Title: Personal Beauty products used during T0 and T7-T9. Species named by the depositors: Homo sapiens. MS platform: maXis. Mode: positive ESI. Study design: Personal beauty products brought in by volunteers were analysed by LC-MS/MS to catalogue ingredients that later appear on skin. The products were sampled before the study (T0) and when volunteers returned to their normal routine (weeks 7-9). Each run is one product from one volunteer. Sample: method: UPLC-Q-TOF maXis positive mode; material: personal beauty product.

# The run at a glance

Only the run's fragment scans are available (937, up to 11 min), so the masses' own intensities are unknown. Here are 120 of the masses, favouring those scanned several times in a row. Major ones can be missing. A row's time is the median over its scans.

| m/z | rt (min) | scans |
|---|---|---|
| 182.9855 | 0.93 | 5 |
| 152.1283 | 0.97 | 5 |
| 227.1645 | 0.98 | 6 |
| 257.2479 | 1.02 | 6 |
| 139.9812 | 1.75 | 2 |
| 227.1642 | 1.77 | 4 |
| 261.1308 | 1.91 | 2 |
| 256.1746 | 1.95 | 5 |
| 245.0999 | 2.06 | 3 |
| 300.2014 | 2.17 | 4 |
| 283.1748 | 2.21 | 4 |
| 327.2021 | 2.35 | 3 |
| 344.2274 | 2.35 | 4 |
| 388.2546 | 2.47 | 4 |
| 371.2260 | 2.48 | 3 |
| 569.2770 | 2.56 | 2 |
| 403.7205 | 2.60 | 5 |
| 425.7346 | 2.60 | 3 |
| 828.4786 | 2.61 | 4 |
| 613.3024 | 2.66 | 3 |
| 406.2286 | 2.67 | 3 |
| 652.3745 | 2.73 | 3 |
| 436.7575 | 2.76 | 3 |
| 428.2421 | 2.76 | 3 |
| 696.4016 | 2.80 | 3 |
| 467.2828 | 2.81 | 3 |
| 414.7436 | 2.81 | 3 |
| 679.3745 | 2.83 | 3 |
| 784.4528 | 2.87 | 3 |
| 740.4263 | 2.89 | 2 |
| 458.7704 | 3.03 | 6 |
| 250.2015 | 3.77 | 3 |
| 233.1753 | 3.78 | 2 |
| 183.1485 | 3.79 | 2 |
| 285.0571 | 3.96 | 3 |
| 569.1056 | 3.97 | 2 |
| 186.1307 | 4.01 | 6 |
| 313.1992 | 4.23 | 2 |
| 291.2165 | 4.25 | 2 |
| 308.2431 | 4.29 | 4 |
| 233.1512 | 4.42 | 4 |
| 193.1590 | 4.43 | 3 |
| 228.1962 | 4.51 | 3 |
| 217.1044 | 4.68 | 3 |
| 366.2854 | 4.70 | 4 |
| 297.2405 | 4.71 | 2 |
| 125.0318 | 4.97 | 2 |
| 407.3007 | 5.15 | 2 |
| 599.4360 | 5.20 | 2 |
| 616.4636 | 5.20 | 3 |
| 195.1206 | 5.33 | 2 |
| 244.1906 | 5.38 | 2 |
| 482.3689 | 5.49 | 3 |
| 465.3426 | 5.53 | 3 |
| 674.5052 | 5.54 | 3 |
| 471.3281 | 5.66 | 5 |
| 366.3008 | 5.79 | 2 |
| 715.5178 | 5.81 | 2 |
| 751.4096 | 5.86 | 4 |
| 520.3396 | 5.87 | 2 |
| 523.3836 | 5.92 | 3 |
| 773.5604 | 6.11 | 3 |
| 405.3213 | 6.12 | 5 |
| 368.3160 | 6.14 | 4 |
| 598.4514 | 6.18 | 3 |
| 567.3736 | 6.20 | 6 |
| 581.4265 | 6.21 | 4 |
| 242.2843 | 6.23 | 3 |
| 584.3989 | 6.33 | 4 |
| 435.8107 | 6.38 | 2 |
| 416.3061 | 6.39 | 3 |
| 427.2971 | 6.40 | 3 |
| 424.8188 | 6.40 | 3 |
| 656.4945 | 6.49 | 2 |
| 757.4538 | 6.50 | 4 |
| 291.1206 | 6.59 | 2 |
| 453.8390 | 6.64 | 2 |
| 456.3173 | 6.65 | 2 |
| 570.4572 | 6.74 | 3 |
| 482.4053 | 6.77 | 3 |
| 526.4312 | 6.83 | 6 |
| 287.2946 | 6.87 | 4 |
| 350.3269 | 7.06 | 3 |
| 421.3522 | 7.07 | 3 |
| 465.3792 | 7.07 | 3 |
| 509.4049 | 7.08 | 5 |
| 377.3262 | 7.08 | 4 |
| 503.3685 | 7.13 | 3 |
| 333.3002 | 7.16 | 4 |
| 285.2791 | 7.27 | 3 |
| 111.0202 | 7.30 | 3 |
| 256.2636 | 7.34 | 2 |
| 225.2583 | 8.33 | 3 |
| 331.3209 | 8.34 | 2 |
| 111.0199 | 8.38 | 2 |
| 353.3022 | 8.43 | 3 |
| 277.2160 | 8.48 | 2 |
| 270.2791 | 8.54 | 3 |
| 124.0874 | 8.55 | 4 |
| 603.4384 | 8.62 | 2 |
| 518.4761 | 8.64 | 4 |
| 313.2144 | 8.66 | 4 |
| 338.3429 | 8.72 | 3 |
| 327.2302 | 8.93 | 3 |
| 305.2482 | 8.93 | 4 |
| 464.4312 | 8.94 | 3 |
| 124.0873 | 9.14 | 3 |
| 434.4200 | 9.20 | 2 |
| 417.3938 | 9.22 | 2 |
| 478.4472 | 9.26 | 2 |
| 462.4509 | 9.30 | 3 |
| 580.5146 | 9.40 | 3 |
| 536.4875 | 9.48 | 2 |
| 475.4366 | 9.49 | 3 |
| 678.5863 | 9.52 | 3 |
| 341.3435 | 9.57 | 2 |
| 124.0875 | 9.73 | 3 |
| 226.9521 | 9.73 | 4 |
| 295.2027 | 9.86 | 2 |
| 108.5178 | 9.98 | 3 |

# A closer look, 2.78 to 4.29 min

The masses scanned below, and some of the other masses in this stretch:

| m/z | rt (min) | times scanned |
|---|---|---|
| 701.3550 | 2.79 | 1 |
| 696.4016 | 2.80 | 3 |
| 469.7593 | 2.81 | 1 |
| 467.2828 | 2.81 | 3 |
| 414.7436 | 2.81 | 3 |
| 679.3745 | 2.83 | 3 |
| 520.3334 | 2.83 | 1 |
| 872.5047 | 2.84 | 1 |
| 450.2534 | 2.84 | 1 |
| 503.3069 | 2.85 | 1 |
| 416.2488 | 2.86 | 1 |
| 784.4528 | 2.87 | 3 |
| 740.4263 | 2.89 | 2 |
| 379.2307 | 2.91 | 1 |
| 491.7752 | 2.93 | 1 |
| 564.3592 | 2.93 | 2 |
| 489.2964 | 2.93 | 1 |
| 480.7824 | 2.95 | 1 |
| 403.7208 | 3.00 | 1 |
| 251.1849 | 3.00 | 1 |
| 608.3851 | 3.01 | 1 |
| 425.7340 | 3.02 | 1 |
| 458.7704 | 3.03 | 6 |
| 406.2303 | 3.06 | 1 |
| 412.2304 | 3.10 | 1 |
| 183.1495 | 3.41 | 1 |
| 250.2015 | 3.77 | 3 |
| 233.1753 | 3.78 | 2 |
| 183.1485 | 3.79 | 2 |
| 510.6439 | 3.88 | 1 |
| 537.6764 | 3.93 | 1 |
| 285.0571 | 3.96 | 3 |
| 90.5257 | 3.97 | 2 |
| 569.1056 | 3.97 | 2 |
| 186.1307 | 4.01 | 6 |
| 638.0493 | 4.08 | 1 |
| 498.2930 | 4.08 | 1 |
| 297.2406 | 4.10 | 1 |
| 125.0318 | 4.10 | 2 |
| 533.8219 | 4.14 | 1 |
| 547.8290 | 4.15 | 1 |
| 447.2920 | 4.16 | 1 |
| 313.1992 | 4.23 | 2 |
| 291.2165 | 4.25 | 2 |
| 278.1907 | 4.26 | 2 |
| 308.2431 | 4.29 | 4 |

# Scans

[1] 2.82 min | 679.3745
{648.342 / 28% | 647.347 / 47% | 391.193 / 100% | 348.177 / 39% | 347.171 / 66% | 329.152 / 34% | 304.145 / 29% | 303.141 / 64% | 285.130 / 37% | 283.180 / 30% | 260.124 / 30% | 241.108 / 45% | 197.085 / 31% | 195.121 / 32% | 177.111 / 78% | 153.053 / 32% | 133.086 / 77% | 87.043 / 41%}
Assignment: Mass differences fit CH4O to 647.347. Fragments with one fitting formula: 87.043 C4H7O2+.

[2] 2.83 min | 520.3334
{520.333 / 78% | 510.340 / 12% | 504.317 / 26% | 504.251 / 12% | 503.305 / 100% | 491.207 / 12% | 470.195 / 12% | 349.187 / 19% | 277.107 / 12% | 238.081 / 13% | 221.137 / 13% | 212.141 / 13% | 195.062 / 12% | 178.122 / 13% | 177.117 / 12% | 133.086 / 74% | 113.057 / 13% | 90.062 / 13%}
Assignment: Likely undecaethylene glycol, OCCOCCOCCOCCOCCOCCOCCOCCOCCOCCOCCO (C22H46O12, [M+NH4]+).

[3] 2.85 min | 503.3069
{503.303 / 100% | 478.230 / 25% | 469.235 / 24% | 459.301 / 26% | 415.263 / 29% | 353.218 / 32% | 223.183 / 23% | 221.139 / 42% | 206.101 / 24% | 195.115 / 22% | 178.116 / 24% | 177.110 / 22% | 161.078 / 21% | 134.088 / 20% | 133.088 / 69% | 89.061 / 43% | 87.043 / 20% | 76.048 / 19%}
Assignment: Comes out with scan 2, and the two masses fit one molecule, C22H46O12, as [M+NH4]+ there and [M+H]+ here. So this ion is probably C22H47O12+.

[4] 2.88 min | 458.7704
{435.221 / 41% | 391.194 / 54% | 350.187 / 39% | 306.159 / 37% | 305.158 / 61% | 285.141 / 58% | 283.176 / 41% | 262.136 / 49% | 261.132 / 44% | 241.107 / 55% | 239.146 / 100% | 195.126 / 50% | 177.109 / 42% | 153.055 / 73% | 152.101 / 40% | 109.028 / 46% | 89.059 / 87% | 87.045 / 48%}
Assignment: Fragments with one fitting formula: 89.059 C4H9O2+, 87.045 C4H7O2+. Commonly read as 89.059 (polyethylene glycol unit), though other structures fit.

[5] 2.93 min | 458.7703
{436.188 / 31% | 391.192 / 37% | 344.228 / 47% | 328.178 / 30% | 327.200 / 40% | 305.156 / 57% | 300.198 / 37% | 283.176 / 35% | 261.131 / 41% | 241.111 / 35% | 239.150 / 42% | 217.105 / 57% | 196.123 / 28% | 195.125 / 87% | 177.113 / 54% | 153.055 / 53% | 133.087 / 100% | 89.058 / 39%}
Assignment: Fragments with one fitting formula: 89.058 C4H9O2+. Commonly read as 89.058 (polyethylene glycol unit), though other structures fit.

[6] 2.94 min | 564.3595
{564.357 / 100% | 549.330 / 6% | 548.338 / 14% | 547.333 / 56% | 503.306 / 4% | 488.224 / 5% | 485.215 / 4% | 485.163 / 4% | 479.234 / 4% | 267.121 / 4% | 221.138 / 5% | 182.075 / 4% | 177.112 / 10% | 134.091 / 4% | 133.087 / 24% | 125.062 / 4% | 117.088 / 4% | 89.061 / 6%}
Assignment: Likely dodecaethylene glycol, OCCOCCOCCOCCOCCOCCOCCOCCOCCOCCOCCOCCO (C24H50O13, [M+NH4]+). This scan alone may not settle the call. (p = 0.79).
Peak formulas, by exact mass:
  133.087 C6H13O3+ (*CCOCCOCCO)
  177.112 C8H17O4+ (*CCOCCOCCOCCO)
  221.138 C10H21O5+ (*CCOCCOCCOCCOCCO)
  267.121 C14H19O5+
  503.306 C22H47O12+ (*OCCOCCOCCOCCOCCOCCOCCOCCOCCOCCOCCO)
  547.333 C24H51O13+ (loss of NH3)
  564.357 precursor
Ranked candidates for C24H50O13 [M+NH4]+:
  0.79 dodecaethylene glycol, OCCOCCOCCOCCOCCOCCOCCOCCOCCOCCOCCOCCO
  0.21 something else

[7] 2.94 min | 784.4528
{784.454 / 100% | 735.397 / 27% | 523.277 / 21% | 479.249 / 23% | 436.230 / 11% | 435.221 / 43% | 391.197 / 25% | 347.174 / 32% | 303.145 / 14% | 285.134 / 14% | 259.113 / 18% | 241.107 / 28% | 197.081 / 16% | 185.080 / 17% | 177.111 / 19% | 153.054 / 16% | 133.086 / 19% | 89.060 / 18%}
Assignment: Fragments with one fitting formula: 89.060 C4H9O2+. Commonly read as 89.060 (polyethylene glycol unit), though other structures fit.

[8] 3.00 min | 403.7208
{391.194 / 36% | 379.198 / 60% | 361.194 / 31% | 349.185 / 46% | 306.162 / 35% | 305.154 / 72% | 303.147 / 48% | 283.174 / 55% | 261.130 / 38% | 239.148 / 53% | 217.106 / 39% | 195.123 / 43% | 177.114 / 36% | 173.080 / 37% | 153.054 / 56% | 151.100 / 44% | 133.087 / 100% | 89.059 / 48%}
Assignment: Fragments with one fitting formula: 89.059 C4H9O2+. Commonly read as 89.059 (polyethylene glycol unit), though other structures fit.

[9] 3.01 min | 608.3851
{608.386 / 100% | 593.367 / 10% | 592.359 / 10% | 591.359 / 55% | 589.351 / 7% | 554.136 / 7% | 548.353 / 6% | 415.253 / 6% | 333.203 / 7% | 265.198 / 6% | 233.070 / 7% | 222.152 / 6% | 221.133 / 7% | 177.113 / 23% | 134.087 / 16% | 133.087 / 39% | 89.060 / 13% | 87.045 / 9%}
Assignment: Ion formula probably C26H58NO14+. (p = 0.74). Likely class: Organooxygen compounds.
Peak formulas, by exact mass:
  87.045 C4H7O2+
  89.060 C4H9O2+
  177.113 C8H17O4+
  221.133 C17H17+
  415.253 C18H39O10+ (loss of C8H19NO4)
  591.359 C26H55O14+ (loss of NH3)
  608.386 precursor

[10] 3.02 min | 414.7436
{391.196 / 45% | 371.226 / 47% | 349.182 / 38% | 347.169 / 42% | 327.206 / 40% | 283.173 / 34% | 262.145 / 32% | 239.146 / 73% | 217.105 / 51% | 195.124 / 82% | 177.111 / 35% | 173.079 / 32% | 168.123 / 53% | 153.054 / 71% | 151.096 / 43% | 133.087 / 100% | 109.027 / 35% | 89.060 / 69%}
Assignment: Fragments with one fitting formula: 89.060 C4H9O2+. Commonly read as 89.060 (polyethylene glycol unit), though other structures fit.

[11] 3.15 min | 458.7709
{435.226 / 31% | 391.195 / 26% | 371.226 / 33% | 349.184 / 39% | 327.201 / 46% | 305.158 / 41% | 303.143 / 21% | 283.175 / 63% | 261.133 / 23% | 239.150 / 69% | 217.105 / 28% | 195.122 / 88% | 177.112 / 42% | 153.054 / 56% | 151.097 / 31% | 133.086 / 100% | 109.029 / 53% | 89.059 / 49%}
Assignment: Fragments with one fitting formula: 89.059 C4H9O2+. Commonly read as 89.059 (polyethylene glycol unit), though other structures fit.

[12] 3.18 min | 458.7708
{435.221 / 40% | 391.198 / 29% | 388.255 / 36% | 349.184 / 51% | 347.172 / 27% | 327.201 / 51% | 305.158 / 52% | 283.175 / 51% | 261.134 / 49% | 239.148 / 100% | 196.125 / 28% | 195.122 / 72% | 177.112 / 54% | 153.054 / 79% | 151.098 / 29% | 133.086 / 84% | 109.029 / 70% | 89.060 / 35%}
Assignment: Fragments with one fitting formula: 89.060 C4H9O2+. Commonly read as 89.060 (polyethylene glycol unit), though other structures fit.

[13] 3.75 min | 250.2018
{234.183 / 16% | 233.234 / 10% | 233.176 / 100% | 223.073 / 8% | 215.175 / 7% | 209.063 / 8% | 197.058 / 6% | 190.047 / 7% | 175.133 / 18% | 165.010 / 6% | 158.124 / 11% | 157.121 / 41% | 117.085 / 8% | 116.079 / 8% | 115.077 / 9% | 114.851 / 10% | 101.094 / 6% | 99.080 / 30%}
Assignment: Ion formula probably C12H28NO4+. This ion alone may not settle the call. (p = 0.89).
Peak formulas, by exact mass:
  99.080 C6H11O+
  157.121 C9H17O2+
  175.133 C9H19O3+ (loss of C3H9NO)
  233.176 C12H25O4+ (loss of NH3)

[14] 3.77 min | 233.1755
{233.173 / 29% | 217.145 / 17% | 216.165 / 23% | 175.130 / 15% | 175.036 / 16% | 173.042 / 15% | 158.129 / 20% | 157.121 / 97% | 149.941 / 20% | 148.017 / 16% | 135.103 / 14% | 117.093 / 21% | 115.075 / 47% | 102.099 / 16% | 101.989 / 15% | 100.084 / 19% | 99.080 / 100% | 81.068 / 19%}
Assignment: Ion formula probably C12H25O4+.

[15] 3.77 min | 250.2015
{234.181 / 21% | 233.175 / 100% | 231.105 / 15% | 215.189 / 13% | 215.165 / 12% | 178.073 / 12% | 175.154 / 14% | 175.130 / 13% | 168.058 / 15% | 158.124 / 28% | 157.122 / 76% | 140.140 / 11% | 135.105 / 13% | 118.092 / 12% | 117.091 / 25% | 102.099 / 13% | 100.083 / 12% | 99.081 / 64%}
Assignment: Likely formula C12H24O4 ([M+NH4]+, ion C12H28NO4+). (p = 0.92).
Peak formulas, by exact mass:
  99.081 C6H11O+
  117.091 C6H13O2+ (loss of C6H15NO2)
  157.122 C9H17O2+
  215.165 C12H23O3+ (loss of H2O + NH3)
  233.175 C12H25O4+ (loss of NH3)

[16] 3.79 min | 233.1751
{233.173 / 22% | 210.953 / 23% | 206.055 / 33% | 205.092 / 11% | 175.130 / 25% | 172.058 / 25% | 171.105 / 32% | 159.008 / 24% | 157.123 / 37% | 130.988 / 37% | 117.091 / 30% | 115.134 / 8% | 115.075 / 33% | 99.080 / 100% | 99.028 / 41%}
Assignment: Elutes with scan 15, and together they fit one molecule, C12H24O4, as [M+NH4]+ there and [M+H]+ here. That would make the ion C12H25O4+.

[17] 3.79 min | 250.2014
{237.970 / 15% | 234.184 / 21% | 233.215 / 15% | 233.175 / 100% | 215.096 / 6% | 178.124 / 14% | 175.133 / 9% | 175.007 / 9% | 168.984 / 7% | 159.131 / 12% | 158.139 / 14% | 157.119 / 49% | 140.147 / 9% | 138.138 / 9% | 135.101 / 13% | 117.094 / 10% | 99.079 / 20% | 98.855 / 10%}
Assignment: Ion formula probably C12H28NO4+. This ion alone may not settle the call. (p = 0.82).
Peak formulas, by exact mass:
  99.079 C6H11O+
  135.101 C6H15O3+ (loss of C6H13NO)
  175.133 C9H19O3+ (loss of C3H9NO)
  233.175 C12H25O4+ (loss of NH3)

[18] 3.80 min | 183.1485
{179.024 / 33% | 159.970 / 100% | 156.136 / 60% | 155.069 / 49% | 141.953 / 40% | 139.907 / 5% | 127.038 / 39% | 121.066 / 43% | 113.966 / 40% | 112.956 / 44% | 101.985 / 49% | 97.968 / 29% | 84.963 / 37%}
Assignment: Composition C10H19N2O+; not identified further. This scan alone may not settle the call. Some main peaks are unassigned, so the spectrum may be mixed.

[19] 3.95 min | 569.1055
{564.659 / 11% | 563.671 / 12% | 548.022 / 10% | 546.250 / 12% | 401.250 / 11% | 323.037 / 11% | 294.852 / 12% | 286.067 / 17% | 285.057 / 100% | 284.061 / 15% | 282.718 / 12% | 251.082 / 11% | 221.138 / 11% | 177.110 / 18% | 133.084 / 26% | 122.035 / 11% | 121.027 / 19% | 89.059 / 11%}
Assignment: Possibly a dimer of the ion at 285.057. Candidate ion formulas, none certain: C29H22NaO11+ 0.08. Fragments with one fitting formula: 89.059 C4H9O2+.

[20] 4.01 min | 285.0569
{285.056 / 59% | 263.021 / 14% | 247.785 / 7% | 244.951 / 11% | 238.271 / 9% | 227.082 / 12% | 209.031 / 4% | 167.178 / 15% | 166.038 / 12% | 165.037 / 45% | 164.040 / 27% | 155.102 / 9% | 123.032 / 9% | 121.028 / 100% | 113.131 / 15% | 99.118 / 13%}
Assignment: No confident match or formula.

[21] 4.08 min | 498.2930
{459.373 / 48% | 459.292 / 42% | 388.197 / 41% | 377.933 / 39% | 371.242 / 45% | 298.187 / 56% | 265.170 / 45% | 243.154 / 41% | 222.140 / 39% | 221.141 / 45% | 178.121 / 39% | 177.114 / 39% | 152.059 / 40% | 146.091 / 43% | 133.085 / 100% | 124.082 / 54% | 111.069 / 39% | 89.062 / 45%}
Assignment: Ion formula probably C23H40N5O7+. This spectrum alone may not be enough to confirm it. (p = 0.69).
Peak formulas, by exact mass:
  133.085 C6H13O3+
  177.114 C9H13N4+
  221.141 C11H17N4O+
  265.170 C18H21N2+

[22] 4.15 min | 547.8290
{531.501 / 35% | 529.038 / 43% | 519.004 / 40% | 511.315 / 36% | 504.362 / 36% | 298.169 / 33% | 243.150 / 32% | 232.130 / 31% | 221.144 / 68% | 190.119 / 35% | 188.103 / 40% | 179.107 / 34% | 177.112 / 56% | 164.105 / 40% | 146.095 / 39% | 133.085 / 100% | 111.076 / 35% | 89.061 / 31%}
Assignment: Fragments with one fitting formula: 89.061 C4H9O2+. Commonly read as 89.061 (polyethylene glycol unit), though other structures fit.

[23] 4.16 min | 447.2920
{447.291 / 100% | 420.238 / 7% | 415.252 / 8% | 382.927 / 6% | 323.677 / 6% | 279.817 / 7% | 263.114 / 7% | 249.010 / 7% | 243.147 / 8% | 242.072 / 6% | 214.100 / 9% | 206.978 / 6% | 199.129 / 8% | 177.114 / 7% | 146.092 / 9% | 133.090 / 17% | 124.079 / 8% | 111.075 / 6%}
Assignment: Composition C21H44NaO8+; not identified further. This ion alone may not settle the call.

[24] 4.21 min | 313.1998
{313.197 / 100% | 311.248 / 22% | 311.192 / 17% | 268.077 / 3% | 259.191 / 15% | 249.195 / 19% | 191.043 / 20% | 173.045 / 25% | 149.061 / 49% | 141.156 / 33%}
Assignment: Ion formula probably C15H30NaO5+. This ion alone may not settle the call.

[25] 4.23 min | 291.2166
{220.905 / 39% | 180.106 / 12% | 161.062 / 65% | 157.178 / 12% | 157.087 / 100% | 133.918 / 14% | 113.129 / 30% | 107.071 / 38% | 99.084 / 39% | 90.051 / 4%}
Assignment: Ion formula probably C15H31O5+. This scan alone may not settle the call. Some main peaks are unassigned, so the spectrum may be mixed.

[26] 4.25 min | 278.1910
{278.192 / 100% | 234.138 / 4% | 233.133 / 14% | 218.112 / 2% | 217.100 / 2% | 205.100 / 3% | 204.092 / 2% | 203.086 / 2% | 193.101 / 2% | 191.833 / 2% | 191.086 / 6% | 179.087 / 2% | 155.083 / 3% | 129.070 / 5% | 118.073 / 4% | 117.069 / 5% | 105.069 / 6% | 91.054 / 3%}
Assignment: Composition C20H24N+; not identified further. (p = 1.00). Likely class: Dibenzocycloheptenes.
Peak formulas, by exact mass:
  91.054 C7H7+ (loss of C13H17N)
  105.069 C8H9+ (loss of C12H15N)
  117.069 C9H9+ (loss of C11H15N)
  129.070 C10H9+ (loss of C10H15N)
  179.087 C14H11+ (loss of C6H13N)
  191.086 C15H11+ (loss of C5H13N)
  193.101 C15H13+ (loss of C5H11N)
  205.100 C16H13+ (loss of C4H11N)
  233.133 C18H17+ (loss of C2H7N)
  278.192 precursor

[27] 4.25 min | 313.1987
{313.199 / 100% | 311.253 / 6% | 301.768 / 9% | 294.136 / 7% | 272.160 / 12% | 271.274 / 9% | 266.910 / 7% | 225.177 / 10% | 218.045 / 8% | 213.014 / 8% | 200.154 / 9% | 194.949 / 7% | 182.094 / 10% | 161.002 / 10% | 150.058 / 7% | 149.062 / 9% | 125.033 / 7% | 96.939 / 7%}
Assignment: Ion formula probably C15H30NaO5+. This ion alone may not settle the call.

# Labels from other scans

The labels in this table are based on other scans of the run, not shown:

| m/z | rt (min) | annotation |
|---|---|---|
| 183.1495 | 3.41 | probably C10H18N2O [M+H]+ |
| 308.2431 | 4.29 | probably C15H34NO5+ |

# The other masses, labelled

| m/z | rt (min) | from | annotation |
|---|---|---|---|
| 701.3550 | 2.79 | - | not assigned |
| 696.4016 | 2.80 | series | likely an ethoxylated polymer, in a series with steps of C2H4O |
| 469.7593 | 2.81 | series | likely an ethoxylated polymer, in a series with steps of C2H4O |
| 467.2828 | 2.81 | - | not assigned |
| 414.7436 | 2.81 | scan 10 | not assigned |
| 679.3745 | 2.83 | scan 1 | not assigned |
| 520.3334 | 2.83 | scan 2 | likely undecaethylene glycol, C22H46O12 [M+NH4]+, usually a lab contaminant |
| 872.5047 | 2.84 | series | likely an ethoxylated polymer, in a series with steps of C2H4O |
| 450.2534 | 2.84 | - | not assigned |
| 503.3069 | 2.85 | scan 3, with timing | probably [M+H]+ of the molecule that gives 520.3334 (likely undecaethylene glycol), usually a lab contaminant |
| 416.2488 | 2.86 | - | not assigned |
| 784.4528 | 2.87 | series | likely an ethoxylated polymer, in a series with steps of C2H4O |
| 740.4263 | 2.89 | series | likely an ethoxylated polymer, in a series with steps of C2H4O |
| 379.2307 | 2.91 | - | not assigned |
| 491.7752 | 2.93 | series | likely an ethoxylated polymer, in a series with steps of C2H4O |
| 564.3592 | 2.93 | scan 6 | likely dodecaethylene glycol, C24H50O13 [M+NH4]+, usually a lab contaminant |
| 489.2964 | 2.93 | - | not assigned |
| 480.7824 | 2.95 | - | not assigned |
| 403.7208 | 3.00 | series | likely an ethoxylated polymer, in a series with steps of C2H4O |
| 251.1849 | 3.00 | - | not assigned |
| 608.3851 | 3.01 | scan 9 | tentatively C26H58NO14+ |
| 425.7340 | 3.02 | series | likely an ethoxylated polymer, in a series with steps of C2H4O |
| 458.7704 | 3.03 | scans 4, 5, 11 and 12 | not assigned |
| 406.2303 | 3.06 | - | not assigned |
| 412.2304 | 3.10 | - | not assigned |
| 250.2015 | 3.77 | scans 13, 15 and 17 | probably C12H24O4 [M+NH4]+ |
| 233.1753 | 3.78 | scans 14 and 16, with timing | probably [M+H]+ of the molecule that gives 250.2015 (C12H24O4) |
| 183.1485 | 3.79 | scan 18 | probably C10H19N2O+ (the spectrum may be mixed) |
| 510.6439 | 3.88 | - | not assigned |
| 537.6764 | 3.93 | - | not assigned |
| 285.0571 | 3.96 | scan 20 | not assigned |
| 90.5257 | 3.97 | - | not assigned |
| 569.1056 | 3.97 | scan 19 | not assigned |
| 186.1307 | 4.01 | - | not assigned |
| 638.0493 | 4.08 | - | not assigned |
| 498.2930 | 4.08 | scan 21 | tentatively C23H40N5O7+ |
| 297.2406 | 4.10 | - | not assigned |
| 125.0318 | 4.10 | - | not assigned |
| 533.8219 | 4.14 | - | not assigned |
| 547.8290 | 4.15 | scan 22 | not assigned |
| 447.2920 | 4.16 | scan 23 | probably C21H44NaO8+ |
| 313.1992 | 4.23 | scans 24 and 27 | tentatively C15H30NaO5+ |
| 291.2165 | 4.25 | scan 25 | tentatively C15H31O5+ (the spectrum may be mixed) |
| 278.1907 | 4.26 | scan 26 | C20H24N+ |

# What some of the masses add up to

- At 2.83 min, 2 masses probably come from one molecule, likely undecaethylene glycol (C22H46O12), usually a lab contaminant: 520.3334 [M+NH4]+ and 503.3069 [M+H]+.
- At 3.77 min, 2 masses probably come from one molecule, C12H24O4: 250.2015 [M+NH4]+ and 233.1753 [M+H]+.